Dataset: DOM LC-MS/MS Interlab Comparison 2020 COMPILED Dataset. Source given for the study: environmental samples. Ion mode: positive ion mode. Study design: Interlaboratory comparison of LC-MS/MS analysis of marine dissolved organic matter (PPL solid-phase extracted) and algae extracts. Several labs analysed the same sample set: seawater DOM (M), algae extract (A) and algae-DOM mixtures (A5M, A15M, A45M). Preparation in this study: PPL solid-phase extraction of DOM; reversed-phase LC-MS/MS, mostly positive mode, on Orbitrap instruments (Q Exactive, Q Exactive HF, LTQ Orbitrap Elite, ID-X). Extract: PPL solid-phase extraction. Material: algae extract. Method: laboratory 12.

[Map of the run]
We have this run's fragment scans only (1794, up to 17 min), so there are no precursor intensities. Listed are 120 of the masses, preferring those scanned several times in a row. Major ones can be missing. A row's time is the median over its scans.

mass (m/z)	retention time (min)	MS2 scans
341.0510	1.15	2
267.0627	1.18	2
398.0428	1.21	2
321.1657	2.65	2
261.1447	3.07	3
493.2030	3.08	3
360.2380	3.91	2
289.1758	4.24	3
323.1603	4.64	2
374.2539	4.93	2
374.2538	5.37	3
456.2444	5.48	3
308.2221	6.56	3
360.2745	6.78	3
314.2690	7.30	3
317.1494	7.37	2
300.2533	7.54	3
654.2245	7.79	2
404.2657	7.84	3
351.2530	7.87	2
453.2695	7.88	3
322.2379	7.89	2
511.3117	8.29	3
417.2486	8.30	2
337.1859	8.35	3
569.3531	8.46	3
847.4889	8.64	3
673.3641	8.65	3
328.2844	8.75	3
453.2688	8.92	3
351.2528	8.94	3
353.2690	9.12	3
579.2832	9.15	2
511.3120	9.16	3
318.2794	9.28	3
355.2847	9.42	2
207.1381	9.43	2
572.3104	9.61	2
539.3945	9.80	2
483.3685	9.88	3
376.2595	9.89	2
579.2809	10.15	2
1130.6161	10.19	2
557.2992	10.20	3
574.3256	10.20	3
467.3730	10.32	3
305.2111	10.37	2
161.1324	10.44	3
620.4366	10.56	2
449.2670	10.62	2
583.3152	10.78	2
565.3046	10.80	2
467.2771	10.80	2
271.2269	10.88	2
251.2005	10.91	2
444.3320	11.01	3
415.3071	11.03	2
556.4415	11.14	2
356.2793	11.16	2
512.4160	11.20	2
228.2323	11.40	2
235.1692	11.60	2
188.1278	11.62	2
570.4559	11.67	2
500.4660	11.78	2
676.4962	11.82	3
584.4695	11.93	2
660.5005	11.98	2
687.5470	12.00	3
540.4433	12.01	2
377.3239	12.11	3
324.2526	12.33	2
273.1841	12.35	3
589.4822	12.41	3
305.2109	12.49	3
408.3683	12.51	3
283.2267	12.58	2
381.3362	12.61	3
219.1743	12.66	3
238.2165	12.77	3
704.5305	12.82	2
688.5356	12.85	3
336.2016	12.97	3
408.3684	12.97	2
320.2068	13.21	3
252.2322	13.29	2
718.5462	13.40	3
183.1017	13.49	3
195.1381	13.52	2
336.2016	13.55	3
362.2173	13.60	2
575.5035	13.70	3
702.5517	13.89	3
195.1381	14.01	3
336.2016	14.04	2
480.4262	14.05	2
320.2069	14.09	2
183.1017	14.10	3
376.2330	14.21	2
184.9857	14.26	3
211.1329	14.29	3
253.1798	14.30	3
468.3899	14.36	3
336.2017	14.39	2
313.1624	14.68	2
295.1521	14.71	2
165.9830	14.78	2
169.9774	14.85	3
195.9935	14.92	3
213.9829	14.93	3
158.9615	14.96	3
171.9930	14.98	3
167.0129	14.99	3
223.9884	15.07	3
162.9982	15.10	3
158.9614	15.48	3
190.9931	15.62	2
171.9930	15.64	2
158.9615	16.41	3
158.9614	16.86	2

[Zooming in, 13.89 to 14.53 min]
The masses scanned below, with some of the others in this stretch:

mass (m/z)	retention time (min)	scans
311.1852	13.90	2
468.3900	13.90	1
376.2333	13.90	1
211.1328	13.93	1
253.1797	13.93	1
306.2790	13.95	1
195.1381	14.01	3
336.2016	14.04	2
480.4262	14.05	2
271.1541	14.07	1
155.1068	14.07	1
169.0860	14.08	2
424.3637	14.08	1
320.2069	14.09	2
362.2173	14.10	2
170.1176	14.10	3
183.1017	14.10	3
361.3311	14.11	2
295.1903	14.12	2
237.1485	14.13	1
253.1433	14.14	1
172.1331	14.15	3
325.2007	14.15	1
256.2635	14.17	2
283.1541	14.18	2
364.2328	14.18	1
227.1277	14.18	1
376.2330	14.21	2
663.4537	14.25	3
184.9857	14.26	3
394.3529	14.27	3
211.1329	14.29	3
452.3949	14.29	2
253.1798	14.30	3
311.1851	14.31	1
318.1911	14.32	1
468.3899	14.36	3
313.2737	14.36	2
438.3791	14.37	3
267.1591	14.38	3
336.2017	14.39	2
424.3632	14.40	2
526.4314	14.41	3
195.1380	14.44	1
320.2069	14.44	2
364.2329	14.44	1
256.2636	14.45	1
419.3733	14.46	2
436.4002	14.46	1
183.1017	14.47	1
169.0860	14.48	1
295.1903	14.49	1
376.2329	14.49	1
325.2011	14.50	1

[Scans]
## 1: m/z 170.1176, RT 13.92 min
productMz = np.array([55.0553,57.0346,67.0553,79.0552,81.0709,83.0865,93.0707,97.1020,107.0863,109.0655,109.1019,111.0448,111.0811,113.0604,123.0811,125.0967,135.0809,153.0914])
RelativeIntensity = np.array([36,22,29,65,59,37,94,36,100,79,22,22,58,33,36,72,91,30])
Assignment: Composition C9H16NO2+; not identified further.
Peak formulas, by exact mass:
  55.0553 = C4H7+ (loss of C5H9NO2)
  57.0346 = C3H5O+ (loss of C6H11NO)
  67.0553 = C5H7+ (loss of C4H9NO2)
  79.0552 = C6H7+ (loss of C3H9NO2)
  81.0709 = C6H9+ (loss of C3H7NO2)
  83.0865 = C6H11+ (loss of C3H5NO2)
  93.0707 = C7H9+ (loss of C2H7NO2)
  97.1020 = C7H13+ (loss of C2H3NO2)
  107.0863 = C8H11+ (loss of CH5NO2)
  109.0655 = C7H9O+ (loss of C2H7NO)
  109.1019 = C8H13+ (loss of CH3NO2)
  111.0448 = C6H7O2+ (loss of C3H9N)
  111.0811 = C7H11O+ (loss of C2H5NO)
  113.0604 = C6H9O2+ (loss of C3H7N)
  135.0809 = C9H11O+ (loss of H2O + NH3)
  153.0914 = C9H13O2+ (loss of NH3)

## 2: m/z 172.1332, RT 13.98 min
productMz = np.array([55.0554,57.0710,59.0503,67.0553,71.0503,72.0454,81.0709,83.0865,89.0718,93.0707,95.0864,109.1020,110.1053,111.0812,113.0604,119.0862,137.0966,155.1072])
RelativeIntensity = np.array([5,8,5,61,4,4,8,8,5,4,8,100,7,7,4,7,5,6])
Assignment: Composition C9H18NO2+; not identified further.
Peak formulas, by exact mass:
  55.0554 = C4H7+ (loss of C5H11NO2)
  57.0710 = C4H9+ (loss of C5H9NO2)
  59.0503 = C3H7O+ (loss of C6H11NO)
  67.0553 = C5H7+ (loss of C4H11NO2)
  81.0709 = C6H9+ (loss of C3H9NO2)
  83.0865 = C6H11+ (loss of C3H7NO2)
  95.0864 = C7H11+ (loss of C2H7NO2)
  109.1020 = C8H13+ (loss of CH5NO2)
  111.0812 = C7H11O+ (loss of C2H7NO)
  119.0862 = C9H11+ (loss of 2 H2O + NH3)
  155.1072 = C9H15O2+ (loss of NH3)

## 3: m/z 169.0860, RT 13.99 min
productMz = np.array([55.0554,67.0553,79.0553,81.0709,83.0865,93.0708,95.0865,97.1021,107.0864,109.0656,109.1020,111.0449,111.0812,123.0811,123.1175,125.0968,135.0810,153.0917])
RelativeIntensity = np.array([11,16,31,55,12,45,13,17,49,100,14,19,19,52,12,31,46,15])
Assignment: Composition C9H13O3+; not identified further.
Peak formulas, by exact mass:
  55.0554 = C4H7+ (loss of C5H6O3)
  67.0553 = C5H7+ (loss of C4H6O3)
  79.0553 = C6H7+ (loss of C3H6O3)
  81.0709 = C6H9+ (loss of C3H4O3)
  83.0865 = C6H11+ (loss of C3H2O3)
  93.0708 = C7H9+ (loss of C2H4O3)
  95.0865 = C7H11+ (loss of C2H2O3)
  97.1021 = C7H13+ (loss of C2O3)
  107.0864 = C8H11+ (loss of CH2O3)
  109.0656 = C7H9O+ (loss of C2H4O2)
  111.0449 = C6H7O2+ (loss of C3H6O)
  111.0812 = C7H11O+ (loss of C2H2O2)

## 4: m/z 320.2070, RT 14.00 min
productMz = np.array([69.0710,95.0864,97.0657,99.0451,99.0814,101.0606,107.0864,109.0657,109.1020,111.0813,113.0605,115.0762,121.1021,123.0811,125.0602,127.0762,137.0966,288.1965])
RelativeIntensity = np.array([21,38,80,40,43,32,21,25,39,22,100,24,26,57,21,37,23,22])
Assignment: C15H30NO6+; most likely C15H26O6 as [M+NH4]+. No structure assigned.
Peak formulas, by exact mass:
  69.0710 = C5H9+
  95.0864 = C7H11+
  97.0657 = C6H9O+
  99.0451 = C5H7O2+
  99.0814 = C6H11O+
  101.0606 = C5H9O2+
  107.0864 = C8H11+
  109.0657 = C7H9O+
  109.1020 = C8H13+
  111.0813 = C7H11O+
  113.0605 = C6H9O2+
  115.0762 = C6H11O2+
  125.0602 = C7H9O2+
  127.0762 = C7H11O2+ (loss of C8H19NO4)
Structure candidates for C15H26O6 [M+NH4]+, most likely first:
  CC1(C)OCC(C2OC(C)(C)OC2C2COC(C)(C)O2)O1 (0.19)
  not listed (0.81)

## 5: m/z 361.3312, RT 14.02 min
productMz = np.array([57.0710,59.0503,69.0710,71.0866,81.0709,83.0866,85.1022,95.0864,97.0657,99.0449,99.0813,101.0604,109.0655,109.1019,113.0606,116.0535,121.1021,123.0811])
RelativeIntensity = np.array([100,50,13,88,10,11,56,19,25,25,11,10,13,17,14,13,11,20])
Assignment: C21H45O4+; most likely C21H44O4 as [M+H]+. No structure assigned.
Peak formulas, by exact mass:
  57.0710 = C4H9+
  59.0503 = C3H7O+
  69.0710 = C5H9+
  71.0866 = C5H11+
  81.0709 = C6H9+
  83.0866 = C6H11+
  85.1022 = C6H13+
  95.0864 = C7H11+
  97.0657 = C6H9O+
  99.0449 = C5H7O2+
  99.0813 = C6H11O+
  101.0604 = C5H9O2+
  109.0655 = C7H9O+
  109.1019 = C8H13+
  113.0606 = C6H9O2+

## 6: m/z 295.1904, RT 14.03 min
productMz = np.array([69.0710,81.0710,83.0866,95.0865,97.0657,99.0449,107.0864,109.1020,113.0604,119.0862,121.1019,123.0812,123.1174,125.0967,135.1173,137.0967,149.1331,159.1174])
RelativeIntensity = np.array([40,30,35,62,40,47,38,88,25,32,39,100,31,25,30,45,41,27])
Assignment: C17H27O4+; most likely C17H26O4 as [M+H]+. No structure assigned.
Peak formulas, by exact mass:
  69.0710 = C5H9+
  81.0710 = C6H9+
  83.0866 = C6H11+
  95.0865 = C7H11+
  97.0657 = C6H9O+ (loss of C11H18O3)
  99.0449 = C5H7O2+ (loss of C12H20O2)
  107.0864 = C8H11+ (loss of C9H16O4)
  109.1020 = C8H13+ (loss of C9H14O4)
  113.0604 = C6H9O2+ (loss of C11H18O2)
  119.0862 = C9H11+ (loss of C8H16O4)
  149.1331 = C11H17+ (loss of C6H10O4)
  159.1174 = C12H15+ (loss of C5H12O4)

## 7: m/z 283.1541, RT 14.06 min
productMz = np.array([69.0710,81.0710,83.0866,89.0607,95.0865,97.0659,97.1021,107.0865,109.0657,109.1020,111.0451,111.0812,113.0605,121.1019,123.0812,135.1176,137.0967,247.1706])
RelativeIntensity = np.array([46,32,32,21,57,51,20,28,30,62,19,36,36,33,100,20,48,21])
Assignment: C15H23O5+; most likely C15H22O5 as [M+H]+. No structure assigned.
Peak formulas, by exact mass:
  69.0710 = C5H9+
  81.0710 = C6H9+
  83.0866 = C6H11+
  89.0607 = C4H9O2+ (loss of C11H14O3)
  95.0865 = C7H11+ (loss of C8H12O5)
  97.0659 = C6H9O+ (loss of C9H14O4)
  97.1021 = C7H13+ (loss of C8H10O5)
  107.0865 = C8H11+ (loss of C7H12O5)
  109.0657 = C7H9O+ (loss of C8H14O4)
  109.1020 = C8H13+ (loss of C7H10O5)
  111.0451 = C6H7O2+ (loss of C9H16O3)
  111.0812 = C7H11O+ (loss of C8H12O4)
  113.0605 = C6H9O2+ (loss of C9H14O3)

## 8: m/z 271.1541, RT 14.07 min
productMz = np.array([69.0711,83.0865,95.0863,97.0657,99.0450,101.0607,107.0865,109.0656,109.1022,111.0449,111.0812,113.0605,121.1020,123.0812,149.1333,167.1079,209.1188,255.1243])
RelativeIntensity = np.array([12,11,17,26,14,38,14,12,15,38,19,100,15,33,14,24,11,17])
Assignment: C14H23O5+; most likely C14H22O5 as [M+H]+. No structure assigned.
Peak formulas, by exact mass:
  69.0711 = C5H9+
  83.0865 = C6H11+ (loss of C8H12O5)
  95.0863 = C7H11+ (loss of C7H12O5)
  97.0657 = C6H9O+ (loss of C8H14O4)
  99.0450 = C5H7O2+ (loss of C9H16O3)
  101.0607 = C5H9O2+ (loss of C9H14O3)
  107.0865 = C8H11+ (loss of C6H12O5)
  109.0656 = C7H9O+ (loss of C7H14O4)
  109.1022 = C8H13+ (loss of C6H10O5)
  111.0449 = C6H7O2+ (loss of C8H16O3)
  111.0812 = C7H11O+ (loss of C7H12O4)
  113.0605 = C6H9O2+ (loss of C8H14O3)
  149.1333 = C11H17+ (loss of C3H6O5)
  167.1079 = C10H15O2+ (loss of C4H8O3)
  209.1188 = C12H17O3+ (loss of C2H6O2)
  255.1243 = C13H19O5+ (loss of CH4)

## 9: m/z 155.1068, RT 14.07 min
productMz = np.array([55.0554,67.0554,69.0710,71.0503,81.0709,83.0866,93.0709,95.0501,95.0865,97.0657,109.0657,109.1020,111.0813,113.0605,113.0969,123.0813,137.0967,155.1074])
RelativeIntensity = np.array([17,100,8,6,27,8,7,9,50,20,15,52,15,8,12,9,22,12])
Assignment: Composition C9H15O2+; not identified further.
Peak formulas, by exact mass:
  55.0554 = C4H7+ (loss of C5H8O2)
  67.0554 = C5H7+ (loss of C4H8O2)
  69.0710 = C5H9+ (loss of C4H6O2)
  71.0503 = C4H7O+ (loss of C5H8O)
  81.0709 = C6H9+ (loss of C3H6O2)
  83.0866 = C6H11+ (loss of C3H4O2)
  93.0709 = C7H9+ (loss of C2H6O2)
  95.0501 = C6H7O+ (loss of C3H8O)
  95.0865 = C7H11+ (loss of C2H4O2)
  97.0657 = C6H9O+ (loss of C3H6O)
  109.0657 = C7H9O+ (loss of C2H6O)
  109.1020 = C8H13+ (loss of CH2O2)
  111.0813 = C7H11O+ (loss of C2H4O)
  113.0605 = C6H9O2+ (loss of C3H6)
  113.0969 = C7H13O+ (loss of C2H2O)
  155.1074 = C9H15O2+ precursor

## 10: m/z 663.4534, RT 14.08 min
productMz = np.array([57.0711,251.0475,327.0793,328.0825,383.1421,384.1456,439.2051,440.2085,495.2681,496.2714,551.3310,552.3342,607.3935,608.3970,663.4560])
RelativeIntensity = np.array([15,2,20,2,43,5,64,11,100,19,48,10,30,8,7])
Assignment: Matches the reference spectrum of Tris(2,4-di-tert-butylphenyl)phosphate. Formula C42H63O4P, ion [M+H]+, structure CC(C)(C)c1ccc(OP(=O)(Oc2ccc(C(C)(C)C)cc2C(C)(C)C)Oc2ccc(C(C)(C)C)cc2C(C)(C)C)c(C(C)(C)C)c1.
Peak formulas, by exact mass:
  327.0793 = C18H16O4P+
  383.1421 = C22H24O4P+
  439.2051 = C26H32O4P+
  495.2681 = C30H40O4P+ (loss of C12H24)
  551.3310 = C34H48O4P+ (loss of C8H16)
  607.3935 = C38H56O4P+ (loss of C4H8)
  663.4560 = C42H64O4P+ precursor

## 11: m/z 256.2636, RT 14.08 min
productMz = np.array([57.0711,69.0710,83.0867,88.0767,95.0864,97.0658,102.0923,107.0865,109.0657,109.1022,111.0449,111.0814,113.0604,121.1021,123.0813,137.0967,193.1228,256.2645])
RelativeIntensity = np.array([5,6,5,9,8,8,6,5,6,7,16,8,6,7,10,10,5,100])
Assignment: C16H34NO+; most likely C16H33NO as [M+H]+. No structure assigned.
Peak formulas, by exact mass:
  57.0711 = C4H9+ (loss of C12H25NO)
  69.0710 = C5H9+ (loss of C11H25NO)
  83.0867 = C6H11+ (loss of C10H23NO)
  88.0767 = C4H10NO+ (loss of C12H24)
  95.0864 = C7H11+
  97.0658 = C6H9O+
  102.0923 = C5H12NO+ (loss of C11H22)
  107.0865 = C8H11+
  109.1022 = C8H13+
  111.0814 = C7H11O+
  256.2645 = C16H34NO+ precursor
Structure candidates for C16H33NO [M+H]+, most likely first:
  Palmitamide, CCCCCCCCCCCCCCCC(N)=O (0.16)
  not listed (0.84)

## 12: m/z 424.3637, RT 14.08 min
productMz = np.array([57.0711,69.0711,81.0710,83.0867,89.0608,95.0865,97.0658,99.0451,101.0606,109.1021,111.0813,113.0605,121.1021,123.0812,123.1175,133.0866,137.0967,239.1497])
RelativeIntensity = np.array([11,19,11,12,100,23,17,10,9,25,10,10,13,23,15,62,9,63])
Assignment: [M+NH4]+ of C22H46O6; probably Laureth-5, CCCCCCCCCCCCOCCOCCOCCOCCOCCO or a near isomer.
Peak formulas, by exact mass:
  57.0711 = C4H9+
  69.0711 = C5H9+
  81.0710 = C6H9+
  83.0867 = C6H11+
  95.0865 = C7H11+
  97.0658 = C6H9O+
  99.0451 = C5H7O2+
  101.0606 = C5H9O2+
  109.1021 = C8H13+
  111.0813 = C7H11O+
  113.0605 = C6H9O2+
  239.1497 = C10H23O6+ (loss of C12H27N)
Structure candidates for C22H46O6 [M+NH4]+, most likely first:
  Laureth-5, CCCCCCCCCCCCOCCOCCOCCOCCOCCO (0.18)
  CCCCCCCCCCC(C)OCCOCCOCCOCCOCCO (0.08)
  CCCCCCCCCC(CC)OCCOCCOCCOCCOCCO (0.05)
  not listed (0.69)

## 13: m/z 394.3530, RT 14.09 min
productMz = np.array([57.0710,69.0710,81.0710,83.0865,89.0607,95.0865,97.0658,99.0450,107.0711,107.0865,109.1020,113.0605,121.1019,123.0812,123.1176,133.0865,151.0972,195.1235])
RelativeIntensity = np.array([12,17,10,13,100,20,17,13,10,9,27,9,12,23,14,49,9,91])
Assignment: C21H48NO5+; most likely C21H44O5 as [M+NH4]+. No structure assigned. Class: Organooxygen compounds. A better scan would help confirm this.
Peak formulas, by exact mass:
  57.0710 = C4H9+
  69.0710 = C5H9+
  81.0710 = C6H9+
  83.0865 = C6H11+
  95.0865 = C7H11+
  97.0658 = C6H9O+
  99.0450 = C5H7O2+
  107.0711 = C4H11O3+
  107.0865 = C8H11+
  109.1020 = C8H13+
  113.0605 = C6H9O2+
  151.0972 = C6H15O4+
  195.1235 = C8H19O5+ (loss of C13H29N)
Structure candidates for C21H44O5 [M+NH4]+, most likely first:
  2-[2-[2-(2-tridecoxyethoxy)ethoxy]ethoxy]ethanol, CCCCCCCCCCCCCOCCOCCOCCOCCO (0.12)
  2-[2-[2-(2-tridecan-7-yloxyethoxy)ethoxy]ethoxy]ethanol, CCCCCCC(CCCCCC)OCCOCCOCCOCCO (0.06)
  CCCCCCCCCCCC(C)OCCOCCOCCOCCO (in silico) (0.04)
  not listed (0.78)

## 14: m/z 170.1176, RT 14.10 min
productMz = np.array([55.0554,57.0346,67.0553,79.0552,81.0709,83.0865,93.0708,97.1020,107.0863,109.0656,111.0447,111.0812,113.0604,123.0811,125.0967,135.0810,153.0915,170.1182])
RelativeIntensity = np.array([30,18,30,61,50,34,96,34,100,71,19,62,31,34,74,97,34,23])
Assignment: Composition C9H16NO2+; not identified further.
Peak formulas, by exact mass:
  55.0554 = C4H7+ (loss of C5H9NO2)
  57.0346 = C3H5O+ (loss of C6H11NO)
  67.0553 = C5H7+ (loss of C4H9NO2)
  79.0552 = C6H7+ (loss of C3H9NO2)
  81.0709 = C6H9+ (loss of C3H7NO2)
  83.0865 = C6H11+ (loss of C3H5NO2)
  93.0708 = C7H9+ (loss of C2H7NO2)
  97.1020 = C7H13+ (loss of C2H3NO2)
  107.0863 = C8H11+ (loss of CH5NO2)
  109.0656 = C7H9O+ (loss of C2H7NO)
  111.0447 = C6H7O2+ (loss of C3H9N)
  111.0812 = C7H11O+ (loss of C2H5NO)
  113.0604 = C6H9O2+ (loss of C3H7N)
  135.0810 = C9H11O+ (loss of H2O + NH3)
  153.0915 = C9H13O2+ (loss of NH3)
  170.1182 = C9H16NO2+ precursor

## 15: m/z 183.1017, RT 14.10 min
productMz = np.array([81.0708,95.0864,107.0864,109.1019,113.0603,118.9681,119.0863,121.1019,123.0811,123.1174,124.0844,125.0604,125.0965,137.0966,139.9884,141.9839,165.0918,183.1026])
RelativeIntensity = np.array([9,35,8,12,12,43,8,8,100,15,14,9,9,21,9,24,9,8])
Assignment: C10H15O3+; most likely C10H14O3 as [M+H]+. No structure assigned.
Peak formulas, by exact mass:
  81.0708 = C6H9+ (loss of C4H6O3)
  95.0864 = C7H11+ (loss of C3H4O3)
  107.0864 = C8H11+ (loss of C2H4O3)
  109.1019 = C8H13+ (loss of C2H2O3)
  113.0603 = C6H9O2+ (loss of C4H6O)
  119.0863 = C9H11+ (loss of CH2O2 + H2O)
  125.0604 = C7H9O2+ (loss of C3H6O)
  165.0918 = C10H13O2+ (loss of H2O)
  183.1026 = C10H15O3+ precursor

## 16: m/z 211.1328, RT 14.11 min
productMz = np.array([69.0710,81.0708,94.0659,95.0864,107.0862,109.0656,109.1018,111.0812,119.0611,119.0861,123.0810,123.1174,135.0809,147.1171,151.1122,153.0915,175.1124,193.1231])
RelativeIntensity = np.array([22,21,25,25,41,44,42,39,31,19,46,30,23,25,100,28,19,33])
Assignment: C12H19O3+; most likely C12H18O3 as [M+H]+. No structure assigned.
Peak formulas, by exact mass:
  69.0710 = C5H9+ (loss of C7H10O3)
  81.0708 = C6H9+ (loss of C6H10O3)
  95.0864 = C7H11+ (loss of C5H8O3)
  107.0862 = C8H11+ (loss of C4H8O3)
  109.0656 = C7H9O+ (loss of C5H10O2)
  109.1018 = C8H13+ (loss of C4H6O3)
  111.0812 = C7H11O+ (loss of C5H8O2)
  119.0861 = C9H11+ (loss of C3H8O3)
  135.0809 = C9H11O+ (loss of C3H8O2)
  147.1171 = C11H15+ (loss of CH2O2 + H2O)
  151.1122 = C10H15O+ (loss of C2H4O2)
  153.0915 = C9H13O2+ (loss of C3H6O)
  175.1124 = C12H15O+ (loss of 2 H2O)
  193.1231 = C12H17O2+ (loss of H2O)

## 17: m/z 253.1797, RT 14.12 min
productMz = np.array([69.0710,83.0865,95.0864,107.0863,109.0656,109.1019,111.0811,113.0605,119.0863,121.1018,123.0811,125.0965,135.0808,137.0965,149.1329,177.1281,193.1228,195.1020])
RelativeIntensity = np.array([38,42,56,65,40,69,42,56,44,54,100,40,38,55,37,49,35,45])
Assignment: C15H25O3+; most likely C15H24O3 as [M+H]+. No structure assigned.
Peak formulas, by exact mass:
  69.0710 = C5H9+ (loss of C10H16O3)
  83.0865 = C6H11+ (loss of C9H14O3)
  95.0864 = C7H11+ (loss of C8H14O3)
  107.0863 = C8H11+ (loss of C7H14O3)
  109.0656 = C7H9O+ (loss of C8H16O2)
  109.1019 = C8H13+ (loss of C7H12O3)
  111.0811 = C7H11O+ (loss of C8H14O2)
  113.0605 = C6H9O2+ (loss of C9H16O)
  119.0863 = C9H11+ (loss of C6H14O3)
  135.0808 = C9H11O+ (loss of C6H14O2)
  149.1329 = C11H17+ (loss of C4H8O3)
  177.1281 = C12H17O+ (loss of C3H8O2)
  193.1228 = C12H17O2+ (loss of C3H8O)
  195.1020 = C11H15O3+ (loss of C4H10)

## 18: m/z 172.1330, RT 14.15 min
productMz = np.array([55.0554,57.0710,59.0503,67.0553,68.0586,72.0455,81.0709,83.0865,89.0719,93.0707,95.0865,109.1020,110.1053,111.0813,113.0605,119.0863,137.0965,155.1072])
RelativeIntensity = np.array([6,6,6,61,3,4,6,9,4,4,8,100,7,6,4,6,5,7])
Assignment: Composition C9H18NO2+; not identified further.
Peak formulas, by exact mass:
  55.0554 = C4H7+ (loss of C5H11NO2)
  57.0710 = C4H9+ (loss of C5H9NO2)
  59.0503 = C3H7O+ (loss of C6H11NO)
  67.0553 = C5H7+ (loss of C4H11NO2)
  81.0709 = C6H9+ (loss of C3H9NO2)
  83.0865 = C6H11+ (loss of C3H7NO2)
  95.0865 = C7H11+ (loss of C2H7NO2)
  109.1020 = C8H13+ (loss of CH5NO2)
  111.0813 = C7H11O+ (loss of C2H7NO)
  119.0863 = C9H11+ (loss of 2 H2O + NH3)
  155.1072 = C9H15O2+ (loss of NH3)

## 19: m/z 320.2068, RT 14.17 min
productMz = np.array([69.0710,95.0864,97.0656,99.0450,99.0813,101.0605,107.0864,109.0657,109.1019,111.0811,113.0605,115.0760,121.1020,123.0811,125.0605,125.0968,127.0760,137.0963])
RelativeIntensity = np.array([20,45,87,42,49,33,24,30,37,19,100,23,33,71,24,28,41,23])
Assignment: C15H30NO6+; most likely C15H26O6 as [M+NH4]+. No structure assigned.
Peak formulas, by exact mass:
  69.0710 = C5H9+
  95.0864 = C7H11+
  97.0656 = C6H9O+
  99.0450 = C5H7O2+
  99.0813 = C6H11O+
  101.0605 = C5H9O2+
  107.0864 = C8H11+
  109.0657 = C7H9O+
  109.1019 = C8H13+
  111.0811 = C7H11O+
  113.0605 = C6H9O2+
  115.0760 = C6H11O2+
  125.0605 = C7H9O2+
  127.0760 = C7H11O2+ (loss of C8H19NO4)
Structure candidates for C15H26O6 [M+NH4]+, most likely first:
  CC1(C)OCC(C2OC(C)(C)OC2C2COC(C)(C)O2)O1 (0.19)
  not listed (0.81)

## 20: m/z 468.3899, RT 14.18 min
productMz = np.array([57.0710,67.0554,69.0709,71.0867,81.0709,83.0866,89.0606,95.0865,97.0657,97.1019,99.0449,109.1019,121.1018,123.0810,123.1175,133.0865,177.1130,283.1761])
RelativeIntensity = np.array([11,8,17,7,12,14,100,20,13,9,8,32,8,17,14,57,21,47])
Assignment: C24H54NO7+; most likely C24H50O7 as [M+NH4]+. No structure assigned. Class: Organooxygen compounds. A better scan would help confirm this.
Peak formulas, by exact mass:
  57.0710 = C4H9+
  67.0554 = C5H7+
  69.0709 = C5H9+
  71.0867 = C5H11+
  81.0709 = C6H9+
  83.0866 = C6H11+
  95.0865 = C7H11+
  97.0657 = C6H9O+
  97.1019 = C7H13+
  99.0449 = C5H7O2+
  109.1019 = C8H13+
  283.1761 = C12H27O7+ (loss of C12H27N)
Structure candidates for C24H50O7 [M+NH4]+, most likely first:
  Hexaethylene glycol monododecyl ether, CCCCCCCCCCCCOCCOCCOCCOCCOCCOCCO (0.30)
  CCCCCCCCCCC(C)OCCOCCOCCOCCOCCOCCO (in silico) (0.04)
  not listed (0.66)

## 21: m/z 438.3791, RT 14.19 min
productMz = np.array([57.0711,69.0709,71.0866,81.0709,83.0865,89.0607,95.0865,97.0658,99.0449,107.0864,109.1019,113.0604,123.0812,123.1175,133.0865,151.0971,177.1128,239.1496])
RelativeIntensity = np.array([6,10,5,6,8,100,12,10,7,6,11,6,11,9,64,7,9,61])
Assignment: C23H52NO6+; most likely C23H48O6 as [M+NH4]+. No structure assigned.
Peak formulas, by exact mass:
  57.0711 = C4H9+
  69.0709 = C5H9+
  71.0866 = C5H11+
  81.0709 = C6H9+
  83.0865 = C6H11+
  95.0865 = C7H11+
  97.0658 = C6H9O+
  99.0449 = C5H7O2+
  107.0864 = C8H11+
  109.1019 = C8H13+
  113.0604 = C6H9O2+
  151.0971 = C6H15O4+
  239.1496 = C10H23O6+ (loss of C13H29N)
Structure candidates for C23H48O6 [M+NH4]+, most likely first:
  2-[2-[2-[2-(2-tridecoxyethoxy)ethoxy]ethoxy]ethoxy]ethanol, CCCCCCCCCCCCCOCCOCCOCCOCCOCCO (0.13)
  CCCCCCCCCCCC(C)OCCOCCOCCOCCOCCO (in silico) (0.08)
  CCCCCCCC(CCCCC)OCCOCCOCCOCCOCCO (0.03)
  not listed (0.76)

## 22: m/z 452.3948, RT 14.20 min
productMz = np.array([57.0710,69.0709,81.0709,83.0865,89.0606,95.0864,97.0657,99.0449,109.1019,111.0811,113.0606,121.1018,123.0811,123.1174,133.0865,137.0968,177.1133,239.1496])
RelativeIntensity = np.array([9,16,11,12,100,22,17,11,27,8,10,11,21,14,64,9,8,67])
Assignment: Ion formula probably C24H54NO6+.
Peak formulas, by exact mass:
  57.0710 = C4H9+
  69.0709 = C5H9+
  81.0709 = C6H9+
  83.0865 = C6H11+
  95.0864 = C7H11+
  97.0657 = C6H9O+
  99.0449 = C5H7O2+
  109.1019 = C8H13+
  111.0811 = C7H11O+
  113.0606 = C6H9O2+
  239.1496 = C10H23O6+
Structure candidates for C24H50O6 [M+NH4]+, most likely first:
  CCCCCCCCCCCCCCOCCOCCOCCOCCOCCO (0.38)
  not listed (0.62)

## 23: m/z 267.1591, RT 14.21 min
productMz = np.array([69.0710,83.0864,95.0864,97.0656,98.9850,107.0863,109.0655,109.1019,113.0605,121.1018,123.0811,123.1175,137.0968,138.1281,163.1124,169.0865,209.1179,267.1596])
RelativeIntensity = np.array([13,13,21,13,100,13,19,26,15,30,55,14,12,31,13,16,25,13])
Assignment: Composition C15H23O4+; not identified further.
Peak formulas, by exact mass:
  69.0710 = C5H9+ (loss of C10H14O4)
  83.0864 = C6H11+ (loss of C9H12O4)
  95.0864 = C7H11+ (loss of C8H12O4)
  97.0656 = C6H9O+ (loss of C9H14O3)
  107.0863 = C8H11+ (loss of C7H12O4)
  109.0655 = C7H9O+ (loss of C8H14O3)
  109.1019 = C8H13+ (loss of C7H10O4)
  113.0605 = C6H9O2+ (loss of C9H14O2)
  163.1124 = C11H15O+ (loss of C4H8O3)
  169.0865 = C9H13O3+ (loss of C6H10O)
  209.1179 = C12H17O3+ (loss of C3H6O)
  267.1596 = C15H23O4+ precursor

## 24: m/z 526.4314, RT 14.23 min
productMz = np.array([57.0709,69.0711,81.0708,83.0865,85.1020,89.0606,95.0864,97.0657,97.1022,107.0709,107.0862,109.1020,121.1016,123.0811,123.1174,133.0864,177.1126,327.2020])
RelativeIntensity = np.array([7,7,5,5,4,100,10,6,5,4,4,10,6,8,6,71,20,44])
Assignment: C27H60NO8+; most likely C27H56O8 as [M+NH4]+. No structure assigned.
Peak formulas, by exact mass:
  57.0709 = C4H9+
  69.0711 = C5H9+
  81.0708 = C6H9+
  83.0865 = C6H11+
  85.1020 = C6H13+
  95.0864 = C7H11+
  97.0657 = C6H9O+
  97.1022 = C7H13+
  107.0709 = C4H11O3+
  107.0862 = C8H11+
  109.1020 = C8H13+
Structure candidates for C27H56O8 [M+NH4]+, most likely first:
  CCCCCCCCCCCCCOCCOCCOCCOCCOCCOCCOCCO (0.19)
  CCCCCCCCCCCC(C)OCCOCCOCCOCCOCCOCCOCCO (in silico) (0.10)
  not listed (0.71)

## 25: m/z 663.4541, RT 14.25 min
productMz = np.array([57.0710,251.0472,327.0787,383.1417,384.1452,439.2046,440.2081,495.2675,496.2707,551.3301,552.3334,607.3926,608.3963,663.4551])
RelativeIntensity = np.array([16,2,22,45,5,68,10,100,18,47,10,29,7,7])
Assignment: Tris(2,4-di-tert-butylphenyl)phosphate, C42H63O4P, [M+H]+, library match (level 2). SMILES CC(C)(C)c1ccc(OP(=O)(Oc2ccc(C(C)(C)C)cc2C(C)(C)C)Oc2ccc(C(C)(C)C)cc2C(C)(C)C)c(C(C)(C)C)c1.
Peak formulas, by exact mass:
  383.1417 = C22H24O4P+
  439.2046 = C26H32O4P+
  495.2675 = C30H40O4P+ (loss of C12H24)
  551.3301 = C34H48O4P+ (loss of C8H16)
  607.3926 = C38H56O4P+ (loss of C4H8)
  663.4551 = C42H64O4P+ precursor

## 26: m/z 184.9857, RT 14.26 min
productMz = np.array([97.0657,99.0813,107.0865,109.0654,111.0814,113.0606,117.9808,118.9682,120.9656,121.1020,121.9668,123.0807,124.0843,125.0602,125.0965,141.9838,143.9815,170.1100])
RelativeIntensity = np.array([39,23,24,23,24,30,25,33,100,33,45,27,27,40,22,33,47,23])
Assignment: Likely inorganic or metal-containing ion. A better scan would help confirm this.

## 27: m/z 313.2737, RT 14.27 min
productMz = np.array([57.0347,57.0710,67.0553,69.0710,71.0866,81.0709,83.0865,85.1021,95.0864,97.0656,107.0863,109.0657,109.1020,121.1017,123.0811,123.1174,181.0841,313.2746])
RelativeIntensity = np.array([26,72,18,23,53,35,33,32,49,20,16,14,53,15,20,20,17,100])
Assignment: Probably MG 16:0, C19H38O4, as [M+H-H2O]+.
Peak formulas, by exact mass:
  57.0347 = C3H5O+
  57.0710 = C4H9+
  67.0553 = C5H7+
  69.0710 = C5H9+
  71.0866 = C5H11+
  81.0709 = C6H9+
  83.0865 = C6H11+
  85.1021 = C6H13+
  95.0864 = C7H11+
  97.0656 = C6H9O+
  107.0863 = C8H11+
  109.0657 = C7H9O+
  109.1020 = C8H13+
  313.2746 = C19H37O3+ precursor

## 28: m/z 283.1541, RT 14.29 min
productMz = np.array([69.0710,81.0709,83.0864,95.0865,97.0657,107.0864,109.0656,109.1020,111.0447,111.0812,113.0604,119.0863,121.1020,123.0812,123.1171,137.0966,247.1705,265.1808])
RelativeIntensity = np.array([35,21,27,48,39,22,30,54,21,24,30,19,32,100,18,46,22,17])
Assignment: C15H23O5+; most likely C15H22O5 as [M+H]+. No structure assigned.
Peak formulas, by exact mass:
  69.0710 = C5H9+
  81.0709 = C6H9+
  83.0864 = C6H11+
  95.0865 = C7H11+ (loss of C8H12O5)
  97.0657 = C6H9O+ (loss of C9H14O4)
  107.0864 = C8H11+ (loss of C7H12O5)
  109.0656 = C7H9O+ (loss of C8H14O4)
  109.1020 = C8H13+ (loss of C7H10O5)
  111.0447 = C6H7O2+ (loss of C9H16O3)
  111.0812 = C7H11O+ (loss of C8H12O4)
  113.0604 = C6H9O2+ (loss of C9H14O3)
  119.0863 = C9H11+ (loss of C6H12O5)
Structure candidates for C15H22O5 [M+H]+, most likely first:
  artemisinin, CC1CCC2C(C)C(=O)OC3OC4(C)CCC1C32OO4 (0.17)
  CC(C=CC1(O)C2(C)COC1(C)CC(O)C2)=CC(=O)O (0.09)
  CC1CCC23OOC(C)(O2)C2OC3(C1)C(C)C(=O)C2C (0.05)
  not listed (0.69)

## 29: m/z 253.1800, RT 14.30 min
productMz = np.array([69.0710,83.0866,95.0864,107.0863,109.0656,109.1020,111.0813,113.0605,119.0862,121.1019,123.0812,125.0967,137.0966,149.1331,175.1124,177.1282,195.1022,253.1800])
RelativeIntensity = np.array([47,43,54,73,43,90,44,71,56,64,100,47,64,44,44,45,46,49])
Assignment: C15H25O3+; most likely C15H24O3 as [M+H]+. No structure assigned.
Peak formulas, by exact mass:
  69.0710 = C5H9+ (loss of C10H16O3)
  83.0866 = C6H11+ (loss of C9H14O3)
  95.0864 = C7H11+ (loss of C8H14O3)
  107.0863 = C8H11+ (loss of C7H14O3)
  109.0656 = C7H9O+ (loss of C8H16O2)
  109.1020 = C8H13+ (loss of C7H12O3)
  111.0813 = C7H11O+ (loss of C8H14O2)
  113.0605 = C6H9O2+ (loss of C9H16O)
  119.0862 = C9H11+ (loss of C6H14O3)
  149.1331 = C11H17+ (loss of C4H8O3)
  175.1124 = C12H15O+
  177.1282 = C12H17O+ (loss of C3H8O2)
  195.1022 = C11H15O3+ (loss of C4H10)
  253.1800 = C15H25O3+ precursor

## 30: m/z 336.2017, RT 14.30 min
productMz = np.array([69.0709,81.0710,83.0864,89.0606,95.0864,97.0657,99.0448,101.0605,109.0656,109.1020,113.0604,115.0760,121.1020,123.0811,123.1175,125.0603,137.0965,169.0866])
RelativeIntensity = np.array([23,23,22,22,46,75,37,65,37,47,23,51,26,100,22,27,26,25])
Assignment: C15H30NO7+; most likely C15H26O7 as [M+NH4]+. No structure assigned.
Peak formulas, by exact mass:
  69.0709 = C5H9+
  81.0710 = C6H9+
  83.0864 = C6H11+
  89.0606 = C4H9O2+
  95.0864 = C7H11+
  97.0657 = C6H9O+
  99.0448 = C5H7O2+
  101.0605 = C5H9O2+
  109.0656 = C7H9O+
  109.1020 = C8H13+
  113.0604 = C6H9O2+
  115.0760 = C6H11O2+
  125.0603 = C7H9O2+
  169.0866 = C9H13O3+

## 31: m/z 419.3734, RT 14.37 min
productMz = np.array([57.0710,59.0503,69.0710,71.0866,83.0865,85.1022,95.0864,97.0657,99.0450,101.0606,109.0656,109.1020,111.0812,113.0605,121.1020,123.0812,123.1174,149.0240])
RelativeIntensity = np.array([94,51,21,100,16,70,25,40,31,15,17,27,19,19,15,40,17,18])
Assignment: Ion formula probably C24H51O5+.
Peak formulas, by exact mass:
  57.0710 = C4H9+
  59.0503 = C3H7O+
  69.0710 = C5H9+
  71.0866 = C5H11+
  83.0865 = C6H11+
  85.1022 = C6H13+
  95.0864 = C7H11+
  97.0657 = C6H9O+
  99.0450 = C5H7O2+
  101.0606 = C5H9O2+
  109.0656 = C7H9O+
  109.1020 = C8H13+
  111.0812 = C7H11O+
  113.0605 = C6H9O2+
Structure candidates for C24H50O5 [M+H]+, most likely first:
  CCCCCCCCCCCCOCC(C)OCC(C)OCC(C)OCC(C)O (0.29)
  2-[2-[2-(2-dodecoxypropoxy)propoxy]propoxy]propan-1-ol, CCCCCCCCCCCCOC(C)COC(C)COC(C)COC(C)CO (0.05)
  not listed (0.66)

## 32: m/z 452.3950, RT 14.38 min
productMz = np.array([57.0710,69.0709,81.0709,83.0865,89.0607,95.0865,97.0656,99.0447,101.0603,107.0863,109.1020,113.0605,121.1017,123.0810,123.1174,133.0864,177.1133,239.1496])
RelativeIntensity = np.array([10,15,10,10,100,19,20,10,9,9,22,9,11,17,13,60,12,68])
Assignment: Ion formula probably C24H54NO6+.
Peak formulas, by exact mass:
  57.0710 = C4H9+
  69.0709 = C5H9+
  81.0709 = C6H9+
  83.0865 = C6H11+
  95.0865 = C7H11+
  97.0656 = C6H9O+
  99.0447 = C5H7O2+
  101.0603 = C5H9O2+
  107.0863 = C8H11+
  109.1020 = C8H13+
  113.0605 = C6H9O2+
  239.1496 = C10H23O6+
Structure candidates for C24H50O6 [M+NH4]+, most likely first:
  CCCCCCCCCCCCCCOCCOCCOCCOCCOCCO (0.38)
  not listed (0.62)

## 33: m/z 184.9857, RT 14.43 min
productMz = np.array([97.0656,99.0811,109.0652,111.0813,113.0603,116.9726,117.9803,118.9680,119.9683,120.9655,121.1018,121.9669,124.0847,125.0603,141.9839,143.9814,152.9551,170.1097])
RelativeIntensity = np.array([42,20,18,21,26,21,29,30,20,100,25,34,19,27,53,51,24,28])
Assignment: Likely inorganic or metal-containing ion. A better scan would help confirm this.

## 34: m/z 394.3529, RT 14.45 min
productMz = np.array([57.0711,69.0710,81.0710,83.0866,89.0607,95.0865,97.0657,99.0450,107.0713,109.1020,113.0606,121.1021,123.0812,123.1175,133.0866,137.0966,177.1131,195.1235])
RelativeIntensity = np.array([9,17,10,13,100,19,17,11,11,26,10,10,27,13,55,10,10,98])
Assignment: Ion formula probably C21H48NO5+.
Peak formulas, by exact mass:
  57.0711 = C4H9+
  69.0710 = C5H9+
  81.0710 = C6H9+
  83.0866 = C6H11+
  95.0865 = C7H11+
  97.0657 = C6H9O+
  99.0450 = C5H7O2+
  107.0713 = C4H11O3+
  109.1020 = C8H13+
  113.0606 = C6H9O2+
  195.1235 = C8H19O5+ (loss of C13H29N)
Structure candidates for C21H44O5 [M+NH4]+, most likely first:
  2-[2-[2-(2-tridecoxyethoxy)ethoxy]ethoxy]ethanol, CCCCCCCCCCCCCOCCOCCOCCOCCO (0.38)
  not listed (0.62)

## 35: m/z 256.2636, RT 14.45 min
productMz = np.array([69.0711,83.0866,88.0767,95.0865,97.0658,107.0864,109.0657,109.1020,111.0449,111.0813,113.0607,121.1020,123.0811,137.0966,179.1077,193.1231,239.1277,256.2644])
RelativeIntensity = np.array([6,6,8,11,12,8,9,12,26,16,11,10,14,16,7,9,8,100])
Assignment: C16H34NO+; most likely C16H33NO as [M+H]+. No structure assigned.

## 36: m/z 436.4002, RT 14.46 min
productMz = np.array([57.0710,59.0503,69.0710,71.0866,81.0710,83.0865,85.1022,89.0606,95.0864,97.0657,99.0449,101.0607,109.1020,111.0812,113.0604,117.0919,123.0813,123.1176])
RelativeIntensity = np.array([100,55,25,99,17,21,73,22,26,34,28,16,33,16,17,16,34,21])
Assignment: [M+NH4]+ of C24H50O5; a weak lead is 1-[2-[2-[2-(2-butoxyethoxy)ethoxy]ethoxy]ethoxy]dodecane, CCCCCCCCCCCCOCCOCCOCCOCCOCCCC or something close to it. A better scan would help confirm this.
Peak formulas, by exact mass:
  57.0710 = C4H9+
  59.0503 = C3H7O+
  69.0710 = C5H9+
  71.0866 = C5H11+
  81.0710 = C6H9+
  83.0865 = C6H11+
  85.1022 = C6H13+
  95.0864 = C7H11+
  97.0657 = C6H9O+
  99.0449 = C5H7O2+
  101.0607 = C5H9O2+
  109.1020 = C8H13+
  111.0812 = C7H11O+
  113.0604 = C6H9O2+
  117.0919 = C6H13O2+

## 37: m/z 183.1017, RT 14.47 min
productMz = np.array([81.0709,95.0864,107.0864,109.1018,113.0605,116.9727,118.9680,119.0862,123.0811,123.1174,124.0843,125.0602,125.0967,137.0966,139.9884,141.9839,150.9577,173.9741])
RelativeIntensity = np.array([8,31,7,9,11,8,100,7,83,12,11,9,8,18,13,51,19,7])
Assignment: Composition C10H15O3+; not identified further. Some main peaks are unassigned, so the spectrum may be mixed.

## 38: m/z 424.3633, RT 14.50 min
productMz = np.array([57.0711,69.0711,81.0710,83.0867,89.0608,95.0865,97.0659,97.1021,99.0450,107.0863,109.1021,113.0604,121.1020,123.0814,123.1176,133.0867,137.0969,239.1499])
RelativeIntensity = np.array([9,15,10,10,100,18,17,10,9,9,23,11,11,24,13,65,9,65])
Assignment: C22H50NO6+; most likely C22H46O6 as [M+NH4]+. No structure assigned.
Peak formulas, by exact mass:
  57.0711 = C4H9+
  69.0711 = C5H9+
  81.0710 = C6H9+
  83.0867 = C6H11+
  95.0865 = C7H11+
  97.0659 = C6H9O+
  97.1021 = C7H13+
  99.0450 = C5H7O2+
  107.0863 = C8H11+
  109.1021 = C8H13+
  113.0604 = C6H9O2+
  239.1499 = C10H23O6+ (loss of C12H27N)

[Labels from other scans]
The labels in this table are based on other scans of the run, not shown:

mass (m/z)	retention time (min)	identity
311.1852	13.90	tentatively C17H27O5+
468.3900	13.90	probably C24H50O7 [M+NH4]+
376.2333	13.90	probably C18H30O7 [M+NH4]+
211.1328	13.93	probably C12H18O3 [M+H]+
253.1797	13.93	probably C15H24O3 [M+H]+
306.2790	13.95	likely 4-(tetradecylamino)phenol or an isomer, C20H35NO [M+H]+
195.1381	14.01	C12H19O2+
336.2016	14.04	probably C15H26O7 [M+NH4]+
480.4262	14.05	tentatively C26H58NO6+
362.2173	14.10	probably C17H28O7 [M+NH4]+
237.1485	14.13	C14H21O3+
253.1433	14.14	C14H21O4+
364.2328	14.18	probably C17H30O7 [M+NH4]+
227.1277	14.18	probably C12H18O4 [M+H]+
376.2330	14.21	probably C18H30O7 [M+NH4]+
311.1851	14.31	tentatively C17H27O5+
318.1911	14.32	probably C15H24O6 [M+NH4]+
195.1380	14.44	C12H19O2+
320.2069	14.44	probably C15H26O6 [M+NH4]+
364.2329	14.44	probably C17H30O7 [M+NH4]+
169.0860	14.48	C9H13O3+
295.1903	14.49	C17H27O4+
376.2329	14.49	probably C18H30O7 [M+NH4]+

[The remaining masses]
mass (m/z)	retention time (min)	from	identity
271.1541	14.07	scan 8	probably C14H22O5 [M+H]+
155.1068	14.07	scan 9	C9H15O2+
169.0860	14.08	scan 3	C9H13O3+
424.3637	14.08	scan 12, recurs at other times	likely Laureth-5 or an isomer, C22H46O6 [M+NH4]+, usually a lab contaminant (perhaps background, or a peak's tail)
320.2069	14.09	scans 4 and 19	probably C15H26O6 [M+NH4]+
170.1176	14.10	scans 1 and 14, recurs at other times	C9H16NO2+ (perhaps background, or a peak's tail)
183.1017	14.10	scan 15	probably C10H14O3 [M+H]+
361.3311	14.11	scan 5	probably C21H44O4 [M+H]+
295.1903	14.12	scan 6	probably C17H26O4 [M+H]+
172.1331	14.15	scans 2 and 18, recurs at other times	C9H18NO2+ (perhaps background, or a peak's tail)
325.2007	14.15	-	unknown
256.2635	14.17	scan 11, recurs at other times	probably C16H33NO [M+H]+ (perhaps background, or a peak's tail)
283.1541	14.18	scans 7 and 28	probably C15H22O5 [M+H]+
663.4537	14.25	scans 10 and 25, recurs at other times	putatively Tris(2,4-di-tert-butylphenyl)phosphate, C42H63O4P [M+H]+, usually a lab contaminant (perhaps background, or a peak's tail)
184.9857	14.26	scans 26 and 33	probably an inorganic or metal-containing ion
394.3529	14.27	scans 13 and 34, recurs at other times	probably C21H44O5 [M+NH4]+ (perhaps background, or a peak's tail)
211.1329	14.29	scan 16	probably C12H18O3 [M+H]+
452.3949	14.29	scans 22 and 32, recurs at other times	tentatively C24H54NO6+ (perhaps background, or a peak's tail)
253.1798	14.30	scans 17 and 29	probably C15H24O3 [M+H]+
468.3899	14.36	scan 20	probably C24H50O7 [M+NH4]+
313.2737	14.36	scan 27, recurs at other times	likely MG 16:0, C19H38O4 [M+H-H2O]+ (perhaps background, or a peak's tail)
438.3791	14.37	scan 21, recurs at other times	probably C23H48O6 [M+NH4]+ (perhaps background, or a peak's tail)
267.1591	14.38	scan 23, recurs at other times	C15H23O4+ (perhaps background, or a peak's tail)
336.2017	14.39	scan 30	probably C15H26O7 [M+NH4]+
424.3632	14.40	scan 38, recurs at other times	probably C22H46O6 [M+NH4]+ (perhaps background, or a peak's tail)
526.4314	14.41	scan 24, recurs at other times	probably C27H56O8 [M+NH4]+ (perhaps background, or a peak's tail)
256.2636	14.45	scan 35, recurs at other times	probably C16H33NO [M+H]+ (perhaps background, or a peak's tail)
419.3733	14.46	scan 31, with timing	probably [M+H]+ of the molecule that gives 436.4002 (C24H50O5), usually a lab contaminant
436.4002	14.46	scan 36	tentatively 1-[2-[2-[2-(2-butoxyethoxy)ethoxy]ethoxy]ethoxy]dodecane or an isomer, C24H50O5 [M+NH4]+, usually a lab contaminant
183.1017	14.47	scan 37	probably C10H15O3+ (the spectrum may be mixed)
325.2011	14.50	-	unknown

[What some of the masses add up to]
- At 14.46 min, 2 masses probably come from one molecule, tentatively 1-[2-[2-[2-(2-butoxyethoxy)ethoxy]ethoxy]ethoxy]dodecane or an isomer (C24H50O5), usually a lab contaminant: 436.4002 [M+NH4]+ and 419.3733 [M+H]+.